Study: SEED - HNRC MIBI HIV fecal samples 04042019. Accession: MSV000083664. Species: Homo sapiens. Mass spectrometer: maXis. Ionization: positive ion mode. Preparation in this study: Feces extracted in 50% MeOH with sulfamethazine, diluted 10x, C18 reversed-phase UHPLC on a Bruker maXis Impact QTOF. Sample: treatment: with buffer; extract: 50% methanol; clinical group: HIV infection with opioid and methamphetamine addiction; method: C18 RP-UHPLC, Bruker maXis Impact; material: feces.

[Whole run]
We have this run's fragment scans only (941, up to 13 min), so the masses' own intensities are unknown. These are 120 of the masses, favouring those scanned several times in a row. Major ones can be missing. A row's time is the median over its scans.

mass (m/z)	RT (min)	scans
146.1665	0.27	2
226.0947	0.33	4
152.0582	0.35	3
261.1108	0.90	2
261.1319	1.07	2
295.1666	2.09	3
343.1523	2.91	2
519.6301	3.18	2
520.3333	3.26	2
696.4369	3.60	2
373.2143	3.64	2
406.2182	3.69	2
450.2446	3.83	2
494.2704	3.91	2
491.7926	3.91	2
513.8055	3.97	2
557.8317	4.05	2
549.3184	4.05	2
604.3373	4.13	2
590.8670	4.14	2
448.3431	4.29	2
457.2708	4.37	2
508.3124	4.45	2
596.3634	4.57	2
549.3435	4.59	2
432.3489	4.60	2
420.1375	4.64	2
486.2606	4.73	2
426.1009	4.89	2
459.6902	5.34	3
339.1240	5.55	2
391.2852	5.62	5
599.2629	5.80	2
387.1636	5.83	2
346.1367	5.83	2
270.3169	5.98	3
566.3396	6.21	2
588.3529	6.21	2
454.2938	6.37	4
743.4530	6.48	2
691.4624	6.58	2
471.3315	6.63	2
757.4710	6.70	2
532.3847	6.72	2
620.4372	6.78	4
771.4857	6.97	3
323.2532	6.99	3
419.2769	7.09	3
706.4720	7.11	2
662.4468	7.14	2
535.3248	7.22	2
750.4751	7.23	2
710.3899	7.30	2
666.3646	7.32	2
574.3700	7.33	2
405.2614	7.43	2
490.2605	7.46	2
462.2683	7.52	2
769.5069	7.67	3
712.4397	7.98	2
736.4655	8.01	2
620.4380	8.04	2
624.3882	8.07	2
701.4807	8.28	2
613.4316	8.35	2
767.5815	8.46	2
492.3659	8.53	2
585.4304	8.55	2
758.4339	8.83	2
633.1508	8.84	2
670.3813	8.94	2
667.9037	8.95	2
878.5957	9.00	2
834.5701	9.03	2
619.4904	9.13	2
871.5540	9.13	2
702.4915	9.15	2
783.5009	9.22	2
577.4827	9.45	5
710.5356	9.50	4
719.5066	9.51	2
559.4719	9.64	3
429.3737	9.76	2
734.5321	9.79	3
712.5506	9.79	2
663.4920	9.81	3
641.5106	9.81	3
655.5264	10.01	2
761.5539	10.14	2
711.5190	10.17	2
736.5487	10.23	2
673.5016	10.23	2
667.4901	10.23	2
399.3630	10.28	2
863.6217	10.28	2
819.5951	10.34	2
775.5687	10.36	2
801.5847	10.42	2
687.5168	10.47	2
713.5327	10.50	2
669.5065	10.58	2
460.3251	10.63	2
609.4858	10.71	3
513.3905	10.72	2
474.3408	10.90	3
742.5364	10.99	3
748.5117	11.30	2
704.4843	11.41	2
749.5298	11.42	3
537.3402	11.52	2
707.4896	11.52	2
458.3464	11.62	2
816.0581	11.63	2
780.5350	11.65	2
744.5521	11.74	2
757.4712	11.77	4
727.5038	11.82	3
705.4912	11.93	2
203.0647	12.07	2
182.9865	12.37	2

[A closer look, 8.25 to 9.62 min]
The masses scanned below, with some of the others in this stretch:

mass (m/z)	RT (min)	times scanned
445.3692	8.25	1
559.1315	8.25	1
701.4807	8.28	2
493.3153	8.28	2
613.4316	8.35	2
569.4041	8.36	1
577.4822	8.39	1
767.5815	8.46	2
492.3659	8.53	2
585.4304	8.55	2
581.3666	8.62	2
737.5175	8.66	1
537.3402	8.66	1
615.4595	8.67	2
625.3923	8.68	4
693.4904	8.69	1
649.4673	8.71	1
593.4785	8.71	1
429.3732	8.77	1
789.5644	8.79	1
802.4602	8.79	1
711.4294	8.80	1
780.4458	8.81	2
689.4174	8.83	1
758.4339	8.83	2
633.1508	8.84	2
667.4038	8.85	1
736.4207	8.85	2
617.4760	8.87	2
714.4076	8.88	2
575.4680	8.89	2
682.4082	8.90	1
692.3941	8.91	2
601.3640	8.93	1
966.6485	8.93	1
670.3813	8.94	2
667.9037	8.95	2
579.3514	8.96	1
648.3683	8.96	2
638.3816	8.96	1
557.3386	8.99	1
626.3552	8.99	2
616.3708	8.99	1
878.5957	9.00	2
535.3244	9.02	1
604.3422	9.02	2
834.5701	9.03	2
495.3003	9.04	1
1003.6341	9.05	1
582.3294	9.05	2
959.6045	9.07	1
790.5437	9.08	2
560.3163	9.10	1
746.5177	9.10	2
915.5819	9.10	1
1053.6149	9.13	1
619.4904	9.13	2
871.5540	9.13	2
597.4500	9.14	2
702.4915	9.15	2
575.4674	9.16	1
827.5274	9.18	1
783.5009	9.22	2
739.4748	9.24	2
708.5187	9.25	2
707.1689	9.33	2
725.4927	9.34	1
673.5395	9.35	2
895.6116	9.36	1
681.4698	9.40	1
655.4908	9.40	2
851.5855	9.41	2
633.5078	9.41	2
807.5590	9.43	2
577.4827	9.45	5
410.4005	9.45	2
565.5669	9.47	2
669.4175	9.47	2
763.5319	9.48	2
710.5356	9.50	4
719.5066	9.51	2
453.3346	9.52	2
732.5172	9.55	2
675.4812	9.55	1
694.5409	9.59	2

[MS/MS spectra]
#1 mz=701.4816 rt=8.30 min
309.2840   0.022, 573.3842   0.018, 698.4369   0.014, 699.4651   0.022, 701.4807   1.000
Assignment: Best ion formula, uncertain: C36H70NaO11+. Another ion of the same compound would help confirm this.

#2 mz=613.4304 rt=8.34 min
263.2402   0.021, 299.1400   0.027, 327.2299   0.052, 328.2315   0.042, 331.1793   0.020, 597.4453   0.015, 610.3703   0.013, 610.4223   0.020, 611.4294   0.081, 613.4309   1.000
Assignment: Composition C32H62NaO9+; not identified further. Another ion of the same compound would help confirm this.

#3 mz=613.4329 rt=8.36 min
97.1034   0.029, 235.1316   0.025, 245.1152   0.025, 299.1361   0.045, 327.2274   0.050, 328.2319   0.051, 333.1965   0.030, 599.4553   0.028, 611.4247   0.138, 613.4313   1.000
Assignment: Best ion formula, uncertain: C32H62NaO9+. Another ion of the same compound would help confirm this.

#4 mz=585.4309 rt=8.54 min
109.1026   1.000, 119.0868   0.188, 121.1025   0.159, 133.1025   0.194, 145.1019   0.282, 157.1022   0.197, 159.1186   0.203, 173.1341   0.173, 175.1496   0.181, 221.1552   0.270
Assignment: Ion C40H57O3+, likely [M+H]+ of C40H56O3; structure open. (p = 0.82).
Assigned peaks: 221.1552 C14H21O2+; 175.1496 C13H19+; 173.1341 C13H17+; 159.1186 C12H15+; 157.1022 C12H13+; 145.1019 C11H13+; 133.1025 C10H13+; 121.1025 C9H13+; 119.0868 C9H11+; 109.1026 C8H13+
Chance of each structure for C40H56O3 [M+H]+: 0.24 Antheraxanthin, CC(C=CC=C(C)C=CC1=C(C)CC(O)CC1(C)C)=CC=CC=C(C)C=CC=C(C)C=CC12OC1(C)CC(O)CC2(C)C; 0.21 capsanthin, CC(C=CC=C(C)C=CC(=O)C1(C)CC(O)CC1(C)C)=CC=CC=C(C)C=CC=C(C)C=CC1=C(C)CC(O)CC1(C)C; 0.04 CC(=O)CCCC(C)(C)C(=O)C=CC(C)=CC=CC(C)=CC=CC=C(C)C=CC=C(C)C=CC12OC1(C)CCCC2(C)C; 0.51 other

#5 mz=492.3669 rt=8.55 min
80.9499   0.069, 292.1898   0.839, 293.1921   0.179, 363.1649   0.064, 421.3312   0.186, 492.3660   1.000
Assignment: Ion C27H51NNaO5+, likely [M+Na]+ of C27H51NO5; structure open. (p = 0.79).
Assigned peaks: 492.3660 C27H51NNaO5+ precursor; 421.3312 C24H46NaO4+ loss of C3H5NO; 292.1898 C15H27NNaO3+

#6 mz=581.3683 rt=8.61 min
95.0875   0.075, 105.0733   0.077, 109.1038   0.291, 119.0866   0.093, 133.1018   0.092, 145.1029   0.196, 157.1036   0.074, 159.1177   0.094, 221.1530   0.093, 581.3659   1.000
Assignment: Low-mass fragments fit 159.1177 C12H15+, 145.1029 C11H13+, 133.1018 C10H13+, 119.0866 C9H11+. Formula: undetermined. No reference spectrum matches.

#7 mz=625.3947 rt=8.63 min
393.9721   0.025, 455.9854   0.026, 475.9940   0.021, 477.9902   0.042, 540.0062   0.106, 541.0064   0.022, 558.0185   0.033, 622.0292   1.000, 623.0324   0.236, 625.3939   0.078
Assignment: Best ion formula, uncertain: C34H57O10+. This spectrum alone may not be enough to confirm it. Much of the strong signal is not assigned to this ion.

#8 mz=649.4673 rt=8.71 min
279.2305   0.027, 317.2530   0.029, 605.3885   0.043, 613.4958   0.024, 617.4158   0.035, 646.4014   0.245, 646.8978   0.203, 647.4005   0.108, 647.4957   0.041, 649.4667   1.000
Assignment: Formula: undetermined. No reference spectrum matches.

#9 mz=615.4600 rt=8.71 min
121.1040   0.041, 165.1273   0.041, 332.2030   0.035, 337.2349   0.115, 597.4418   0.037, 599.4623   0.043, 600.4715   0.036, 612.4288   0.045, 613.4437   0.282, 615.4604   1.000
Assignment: Best ion formula, uncertain: C36H64NaO6+. This scan alone may not settle the call.

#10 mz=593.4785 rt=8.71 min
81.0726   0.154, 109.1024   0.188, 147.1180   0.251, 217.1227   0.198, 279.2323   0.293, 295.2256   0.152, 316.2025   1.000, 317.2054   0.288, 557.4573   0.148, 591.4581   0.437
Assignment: Precursor loses 2 H2O to 557.4573. Low-mass fragments fit 147.1180 C11H15+, 109.1024 C8H13+. Formula: undetermined. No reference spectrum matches.

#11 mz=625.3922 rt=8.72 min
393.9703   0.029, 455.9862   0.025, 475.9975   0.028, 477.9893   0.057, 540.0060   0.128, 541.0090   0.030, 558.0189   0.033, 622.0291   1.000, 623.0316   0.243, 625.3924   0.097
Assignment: Best ion formula, uncertain: C34H57O10+. This spectrum alone may not be enough to confirm it. Much of the strong signal is not assigned to this ion.

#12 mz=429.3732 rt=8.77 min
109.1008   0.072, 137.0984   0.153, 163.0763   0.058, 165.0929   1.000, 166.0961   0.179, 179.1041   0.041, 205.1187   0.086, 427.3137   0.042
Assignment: Best ion formula, uncertain: C29H49O2+. Another ion of the same compound would help confirm this. (p = 0.87).
Assigned peaks: 165.0929 C10H13O2+; 163.0763 C10H11O2+

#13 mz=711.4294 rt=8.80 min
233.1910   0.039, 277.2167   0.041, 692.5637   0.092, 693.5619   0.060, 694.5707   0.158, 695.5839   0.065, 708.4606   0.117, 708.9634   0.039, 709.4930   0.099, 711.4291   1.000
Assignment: Formula: undetermined. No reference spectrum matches.

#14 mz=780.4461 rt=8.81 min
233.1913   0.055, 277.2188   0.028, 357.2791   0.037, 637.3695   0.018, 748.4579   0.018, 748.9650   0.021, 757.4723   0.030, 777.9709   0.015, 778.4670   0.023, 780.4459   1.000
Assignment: Formula: undetermined. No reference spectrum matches.

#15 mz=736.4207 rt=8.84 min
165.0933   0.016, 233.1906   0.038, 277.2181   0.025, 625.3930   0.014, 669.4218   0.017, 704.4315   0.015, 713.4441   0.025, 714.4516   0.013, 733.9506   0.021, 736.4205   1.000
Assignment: Low-mass fragments fit 165.0933 C10H13O2+. Formula: undetermined. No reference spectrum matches.

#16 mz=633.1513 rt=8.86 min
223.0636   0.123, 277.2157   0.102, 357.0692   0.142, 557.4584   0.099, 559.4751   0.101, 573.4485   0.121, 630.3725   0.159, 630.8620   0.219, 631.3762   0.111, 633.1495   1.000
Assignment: Reads as siloxane background ion. This scan alone may not settle the call. (p = 0.93)

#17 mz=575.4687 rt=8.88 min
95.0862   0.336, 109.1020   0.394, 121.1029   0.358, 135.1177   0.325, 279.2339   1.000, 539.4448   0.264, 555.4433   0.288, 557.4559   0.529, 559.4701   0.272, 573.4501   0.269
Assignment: Best ion formula, uncertain: C36H63O5+. This scan alone may not settle the call. (p = 0.78).
Assigned peaks: 279.2339 C18H31O2+; 135.1177 C10H15+; 121.1029 C9H13+; 109.1020 C8H13+; 95.0862 C7H11+

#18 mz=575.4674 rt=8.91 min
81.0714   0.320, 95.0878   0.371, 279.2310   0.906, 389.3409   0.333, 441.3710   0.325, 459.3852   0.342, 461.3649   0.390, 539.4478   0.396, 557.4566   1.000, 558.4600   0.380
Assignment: Best ion formula, uncertain: C36H63O5+.

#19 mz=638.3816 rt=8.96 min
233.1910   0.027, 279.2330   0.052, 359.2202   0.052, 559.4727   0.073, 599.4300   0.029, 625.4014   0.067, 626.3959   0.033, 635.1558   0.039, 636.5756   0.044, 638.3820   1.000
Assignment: Formula: undetermined. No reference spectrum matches.

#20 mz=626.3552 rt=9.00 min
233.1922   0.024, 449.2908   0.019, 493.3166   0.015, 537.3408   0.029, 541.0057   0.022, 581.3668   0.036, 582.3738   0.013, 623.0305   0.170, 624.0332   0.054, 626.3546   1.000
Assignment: Best ion formula, uncertain: C32H52NO11+. This scan alone may not settle the call.

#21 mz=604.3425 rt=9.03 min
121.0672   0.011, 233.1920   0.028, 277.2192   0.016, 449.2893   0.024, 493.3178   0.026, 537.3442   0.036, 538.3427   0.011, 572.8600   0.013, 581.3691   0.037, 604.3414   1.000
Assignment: Formula: undetermined. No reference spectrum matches.

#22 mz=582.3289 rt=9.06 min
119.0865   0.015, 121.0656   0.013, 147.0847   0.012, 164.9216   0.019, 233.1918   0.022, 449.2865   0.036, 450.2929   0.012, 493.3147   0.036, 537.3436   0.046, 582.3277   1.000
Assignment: Low-mass fragments fit 119.0865 C9H11+. Formula: undetermined. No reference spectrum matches.

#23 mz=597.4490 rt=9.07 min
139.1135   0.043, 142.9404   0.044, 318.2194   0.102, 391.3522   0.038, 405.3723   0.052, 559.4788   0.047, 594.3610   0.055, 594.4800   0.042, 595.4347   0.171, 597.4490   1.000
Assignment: Low-mass fragments fit 139.1135 C9H15O+. Formula: undetermined. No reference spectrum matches.

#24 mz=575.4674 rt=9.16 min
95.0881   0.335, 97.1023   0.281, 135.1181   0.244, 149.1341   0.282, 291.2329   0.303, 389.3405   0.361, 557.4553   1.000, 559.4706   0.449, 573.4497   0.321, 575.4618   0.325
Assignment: Low-mass fragments fit 149.1341 C11H17+, 135.1181 C10H15+, 97.1023 C7H13+. Tentative formulas, best first: C31H63N2O7+, score 0.16; C34H64NaO5+, score 0.09. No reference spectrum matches.

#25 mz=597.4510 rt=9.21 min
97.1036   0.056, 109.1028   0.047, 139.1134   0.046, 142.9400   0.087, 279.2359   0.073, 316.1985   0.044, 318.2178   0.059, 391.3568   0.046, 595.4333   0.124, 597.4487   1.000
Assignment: Low-mass fragments fit 139.1134 C9H15O+, 109.1028 C8H13+. Formula: undetermined. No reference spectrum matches.

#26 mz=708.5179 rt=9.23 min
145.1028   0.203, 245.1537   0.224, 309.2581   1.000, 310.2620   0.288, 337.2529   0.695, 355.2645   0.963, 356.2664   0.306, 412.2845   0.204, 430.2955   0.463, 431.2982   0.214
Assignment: Low-mass fragments fit 145.1028 C11H13+. Formula: undetermined. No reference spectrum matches.

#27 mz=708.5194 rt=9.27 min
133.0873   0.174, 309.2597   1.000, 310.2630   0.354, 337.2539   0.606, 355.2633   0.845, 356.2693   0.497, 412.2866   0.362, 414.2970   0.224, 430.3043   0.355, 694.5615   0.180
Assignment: Low-mass fragments fit 133.0873 C6H13O3+. Often a marker: 133.0873 (polyethylene glycol unit); isomers are possible. Formula: undetermined. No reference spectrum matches.

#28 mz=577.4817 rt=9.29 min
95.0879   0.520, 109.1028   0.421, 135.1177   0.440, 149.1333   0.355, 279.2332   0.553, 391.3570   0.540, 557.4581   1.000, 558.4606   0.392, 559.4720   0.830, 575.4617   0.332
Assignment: Precursor loses H2O to 559.4720. Tentative formulas, best first: C31H65N2O7+, score 0.58; C34H66NaO5+, score 0.10. The first would be C31H64N2O7 as [M+H]+. Assuming C31H65N2O7+: assigned product ions: 559.4720 C31H63N2O6+, 391.3570 C21H47N2O4+, 279.2332 C18H31O2+, 149.1333 C11H17+, 135.1177 C10H15+, 109.1028 C8H13+. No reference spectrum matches.

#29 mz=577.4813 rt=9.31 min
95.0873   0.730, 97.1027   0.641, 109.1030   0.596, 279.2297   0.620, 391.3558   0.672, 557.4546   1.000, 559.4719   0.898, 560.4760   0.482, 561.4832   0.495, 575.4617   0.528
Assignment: Precursor loses H2O to 559.4719. Low-mass fragments fit 109.1030 C8H13+, 97.1027 C7H13+, 95.0873 C7H11+. Formula: undetermined. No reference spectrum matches.

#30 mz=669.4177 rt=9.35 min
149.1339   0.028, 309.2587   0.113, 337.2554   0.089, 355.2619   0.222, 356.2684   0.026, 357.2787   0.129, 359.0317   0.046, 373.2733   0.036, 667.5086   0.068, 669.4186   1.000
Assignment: Ion C34H62NaO11+, likely [M+Na]+ of C34H62O11; structure open. Another ion of the same compound would help confirm this. (p = 0.75).
Assigned peaks: 669.4186 C34H62NaO11+ precursor; 373.2733 C22H38NaO3+; 357.2787 C22H38NaO2+; 355.2619 C22H36NaO2+; 337.2554 C24H33O+; 149.1339 C11H17+

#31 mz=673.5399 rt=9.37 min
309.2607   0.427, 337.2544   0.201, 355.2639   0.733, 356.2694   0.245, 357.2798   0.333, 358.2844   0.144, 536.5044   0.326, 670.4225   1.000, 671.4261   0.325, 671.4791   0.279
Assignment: Best ion formula, uncertain: C42H73O6+. This scan alone may not settle the call.

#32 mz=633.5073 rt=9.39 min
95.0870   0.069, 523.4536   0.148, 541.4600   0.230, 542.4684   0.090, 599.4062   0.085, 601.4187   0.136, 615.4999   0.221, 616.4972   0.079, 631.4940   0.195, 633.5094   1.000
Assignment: Precursor loses H2O to 615.4999. Tentative formulas, best first: C34H69N2O8+, score 0.69. The first would be C34H68N2O8 as [M+H]+. Assuming C34H69N2O8+: assigned product ions: 615.4999 C34H67N2O7+, 541.4600 C31H61N2O5+, 523.4536 C31H59N2O4+, 95.0870 C7H11+. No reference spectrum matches.

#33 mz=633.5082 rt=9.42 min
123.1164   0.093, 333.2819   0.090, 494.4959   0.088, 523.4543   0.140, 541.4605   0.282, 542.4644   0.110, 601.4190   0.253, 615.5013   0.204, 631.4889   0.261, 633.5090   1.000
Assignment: Precursor loses H2O to 615.5013. Formula: undetermined. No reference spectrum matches.

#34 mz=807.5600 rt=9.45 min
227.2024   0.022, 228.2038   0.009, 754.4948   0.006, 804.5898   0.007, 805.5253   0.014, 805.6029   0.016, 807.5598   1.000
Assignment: Composition C44H80NaO11+; not identified further. Another ion of the same compound would help confirm this.

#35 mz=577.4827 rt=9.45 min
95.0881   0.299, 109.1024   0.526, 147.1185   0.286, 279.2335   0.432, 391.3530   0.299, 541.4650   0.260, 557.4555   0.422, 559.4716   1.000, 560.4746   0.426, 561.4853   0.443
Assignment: Precursor loses 2 H2O to 541.4650. Low-mass fragments fit 147.1185 C11H15+, 109.1024 C8H13+. Tentative formulas, best first: C31H65N2O7+, score 0.38. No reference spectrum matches.

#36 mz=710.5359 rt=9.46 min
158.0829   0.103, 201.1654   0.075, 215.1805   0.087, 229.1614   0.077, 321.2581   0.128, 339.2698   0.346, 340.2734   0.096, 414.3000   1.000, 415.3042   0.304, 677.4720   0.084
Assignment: Best ion formula, uncertain: C44H72NO6+. (p = 0.53).
Assigned peaks: 339.2698 C24H35O+; 321.2581 C24H33+; 229.1614 C16H21O+; 215.1805 C16H23+; 201.1654 C15H21+; 158.0829 C7H12NO3+
Chance of each structure for C44H71NO6 [M+H]+: 0.15 CCC=CCC=CCC=CCCCCCCCC(=O)OC1CCC2(C)C(CCC3C2CC(O)C2(C)C(C(C)CCC(=O)NCC(=O)O)CCC32)C1; 0.85 other

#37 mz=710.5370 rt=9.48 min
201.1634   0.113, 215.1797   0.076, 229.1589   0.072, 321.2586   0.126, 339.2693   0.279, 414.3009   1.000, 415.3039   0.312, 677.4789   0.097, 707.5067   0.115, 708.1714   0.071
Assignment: Best ion formula, uncertain: C44H72NO6+. (p = 0.58).
Assigned peaks: 339.2693 C24H35O+; 321.2586 C24H33+; 229.1589 C16H21O+; 215.1797 C16H23+

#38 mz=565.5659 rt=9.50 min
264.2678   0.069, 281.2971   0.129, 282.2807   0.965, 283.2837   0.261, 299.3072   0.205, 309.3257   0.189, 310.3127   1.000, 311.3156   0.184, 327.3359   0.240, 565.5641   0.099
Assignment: Best ion formula, uncertain: C36H73N2O2+. This spectrum alone may not be enough to confirm it. (p = 0.62).
Assigned peaks: 310.3127 C20H40NO+; 299.3072 C18H39N2O+; 282.2807 C18H36NO+; 281.2971 C18H37N2+
Chance of each structure for C36H72N2O2 [M+H]+: 0.08 N-[2-(hexadecanoylamino)ethyl]octadecanamide, CCCCCCCCCCCCCCCCCC(=O)NCCNC(=O)CCCCCCCCCCCCCCC; 0.04 CCCCCCCCCCCCCCCC(=O)NCCN(CC)C(=O)CCCCCCCCCCCCCCC (in silico); 0.88 other

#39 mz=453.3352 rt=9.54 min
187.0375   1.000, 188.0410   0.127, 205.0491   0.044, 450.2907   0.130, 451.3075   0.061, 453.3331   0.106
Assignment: Best ion formula, uncertain: C28H46NaO3+. (p = 0.58).
Assigned peaks: 453.3331 C28H46NaO3+ precursor; 187.0375 C9H8NaO3+
Chance of each structure for C28H46O3 [M+Na]+: 0.11 Cc1c(O)cc2c(c1C=O)OC(C)(CCCC(C)CCCC(C)CCCC(C)C)CC2; 0.10 Cc1cc(O)c(C=O)c2c1OC(C)(CCCC(C)CCCC(C)CCCC(C)C)CC2; 0.06 CC(=O)c1c(O)ccc2c1OC(C)(CCCC(C)CCCC(C)CCCC(C)C)CC2; 0.04 CC(=O)c1cc2c(cc1O)OC(C)(CCCC(C)CCCC(C)CCCC(C)C)CC2; 0.69 other

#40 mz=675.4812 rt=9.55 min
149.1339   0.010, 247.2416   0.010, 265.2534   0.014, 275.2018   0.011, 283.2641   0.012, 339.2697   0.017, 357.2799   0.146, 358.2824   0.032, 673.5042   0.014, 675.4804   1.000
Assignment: Low-mass fragments fit 149.1339 C11H17+. Tentative formulas, best first: C38H68NaO8+, score 0.13. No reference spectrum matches.

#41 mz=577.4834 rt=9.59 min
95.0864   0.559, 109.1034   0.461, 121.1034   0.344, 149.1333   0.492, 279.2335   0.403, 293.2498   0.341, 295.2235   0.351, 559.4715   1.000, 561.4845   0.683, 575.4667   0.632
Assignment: Best ion formula, uncertain: C34H66NaO5+. This scan alone may not settle the call. (p = 0.57).
Assigned peaks: 559.4715 C34H64NaO4+ loss of H2O; 293.2498 C19H33O2+; 149.1333 C11H17+; 95.0864 C7H11+

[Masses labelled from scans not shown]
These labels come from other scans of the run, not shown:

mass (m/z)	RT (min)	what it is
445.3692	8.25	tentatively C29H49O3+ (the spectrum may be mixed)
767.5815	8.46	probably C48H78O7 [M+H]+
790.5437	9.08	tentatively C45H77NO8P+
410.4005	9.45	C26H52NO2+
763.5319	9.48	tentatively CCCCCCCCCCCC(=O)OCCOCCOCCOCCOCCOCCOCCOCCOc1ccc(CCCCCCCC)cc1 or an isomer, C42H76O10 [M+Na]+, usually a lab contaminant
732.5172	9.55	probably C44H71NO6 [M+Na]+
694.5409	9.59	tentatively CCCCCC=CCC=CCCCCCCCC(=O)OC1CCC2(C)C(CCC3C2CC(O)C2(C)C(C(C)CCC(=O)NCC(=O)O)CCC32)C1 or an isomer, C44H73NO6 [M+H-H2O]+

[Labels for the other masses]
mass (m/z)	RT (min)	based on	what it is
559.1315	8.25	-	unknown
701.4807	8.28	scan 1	tentatively C36H70NaO11+
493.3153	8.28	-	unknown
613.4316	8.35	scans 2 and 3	probably C32H62NaO9+
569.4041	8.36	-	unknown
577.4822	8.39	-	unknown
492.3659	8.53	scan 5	probably C27H51NO5 [M+Na]+
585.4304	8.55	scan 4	probably C40H56O3 [M+H]+
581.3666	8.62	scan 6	unknown
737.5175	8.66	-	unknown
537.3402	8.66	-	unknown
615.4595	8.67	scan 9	tentatively C36H64NaO6+
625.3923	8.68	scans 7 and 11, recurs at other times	tentatively C34H57O10+ (the spectrum may be mixed) (perhaps background, or a peak's tail)
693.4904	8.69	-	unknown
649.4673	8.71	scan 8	unknown
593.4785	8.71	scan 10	unknown
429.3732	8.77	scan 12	tentatively C29H49O2+
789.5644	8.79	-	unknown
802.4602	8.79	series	likely an ethoxylated polymer, in a series with steps of C2H4O
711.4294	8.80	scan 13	unknown
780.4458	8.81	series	likely an ethoxylated polymer, in a series with steps of C2H4O
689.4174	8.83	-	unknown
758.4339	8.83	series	likely an ethoxylated polymer, in a series with steps of C2H4O
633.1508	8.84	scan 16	probably a siloxane background ion
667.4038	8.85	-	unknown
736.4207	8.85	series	likely an ethoxylated polymer, in a series with steps of C2H4O
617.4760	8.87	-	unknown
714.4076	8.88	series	likely an ethoxylated polymer, in a series with steps of C2H4O
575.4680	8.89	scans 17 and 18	tentatively C36H63O5+
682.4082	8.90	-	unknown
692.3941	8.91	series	likely an ethoxylated polymer, in a series with steps of C2H4O
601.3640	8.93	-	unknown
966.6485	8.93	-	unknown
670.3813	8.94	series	likely an ethoxylated polymer, in a series with steps of C2H4O
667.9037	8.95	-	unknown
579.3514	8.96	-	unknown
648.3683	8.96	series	likely an ethoxylated polymer, in a series with steps of C2H4O
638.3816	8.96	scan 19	unknown
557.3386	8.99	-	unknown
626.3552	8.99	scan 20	tentatively C32H52NO11+, in a PEG-type series, so probably a contaminant
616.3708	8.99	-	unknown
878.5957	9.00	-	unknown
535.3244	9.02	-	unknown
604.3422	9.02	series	likely an ethoxylated polymer, in a series with steps of C2H4O
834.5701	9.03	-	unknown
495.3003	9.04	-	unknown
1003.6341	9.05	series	likely an ethoxylated polymer, in a series with steps of C2H4O
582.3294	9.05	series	likely an ethoxylated polymer, in a series with steps of C2H4O
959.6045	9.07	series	likely an ethoxylated polymer, in a series with steps of C2H4O
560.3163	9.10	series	likely an ethoxylated polymer, in a series with steps of C2H4O
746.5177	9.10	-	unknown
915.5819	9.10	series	likely an ethoxylated polymer, in a series with steps of C2H4O
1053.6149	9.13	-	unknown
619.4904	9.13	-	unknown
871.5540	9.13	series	likely an ethoxylated polymer, in a series with steps of C2H4O
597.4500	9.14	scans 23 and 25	unknown
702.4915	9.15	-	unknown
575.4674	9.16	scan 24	unknown
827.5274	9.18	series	likely an ethoxylated polymer, in a series with steps of C2H4O
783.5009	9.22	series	likely an ethoxylated polymer, in a series with steps of C2H4O
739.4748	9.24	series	likely an ethoxylated polymer, in a series with steps of C2H4O
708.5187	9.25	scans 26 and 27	unknown
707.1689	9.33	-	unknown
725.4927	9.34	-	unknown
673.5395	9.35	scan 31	tentatively C42H73O6+
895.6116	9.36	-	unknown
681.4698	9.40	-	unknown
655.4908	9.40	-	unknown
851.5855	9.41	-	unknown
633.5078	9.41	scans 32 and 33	unknown
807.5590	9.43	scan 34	probably C44H80NaO11+
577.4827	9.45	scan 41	tentatively C34H66NaO5+
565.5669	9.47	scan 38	tentatively C36H73N2O2+
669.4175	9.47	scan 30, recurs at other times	probably C34H62O11 [M+Na]+ (perhaps background, or a peak's tail)
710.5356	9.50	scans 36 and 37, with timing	probably [M+H]+ of the molecule that gives 732.5172 (C44H71NO6)
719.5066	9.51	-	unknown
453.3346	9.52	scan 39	tentatively C28H46NaO3+
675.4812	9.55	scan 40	unknown

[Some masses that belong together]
- At 9.55 min, 2 masses probably come from one molecule, C44H71NO6: 732.5172 [M+Na]+ and 710.5356 [M+H]+.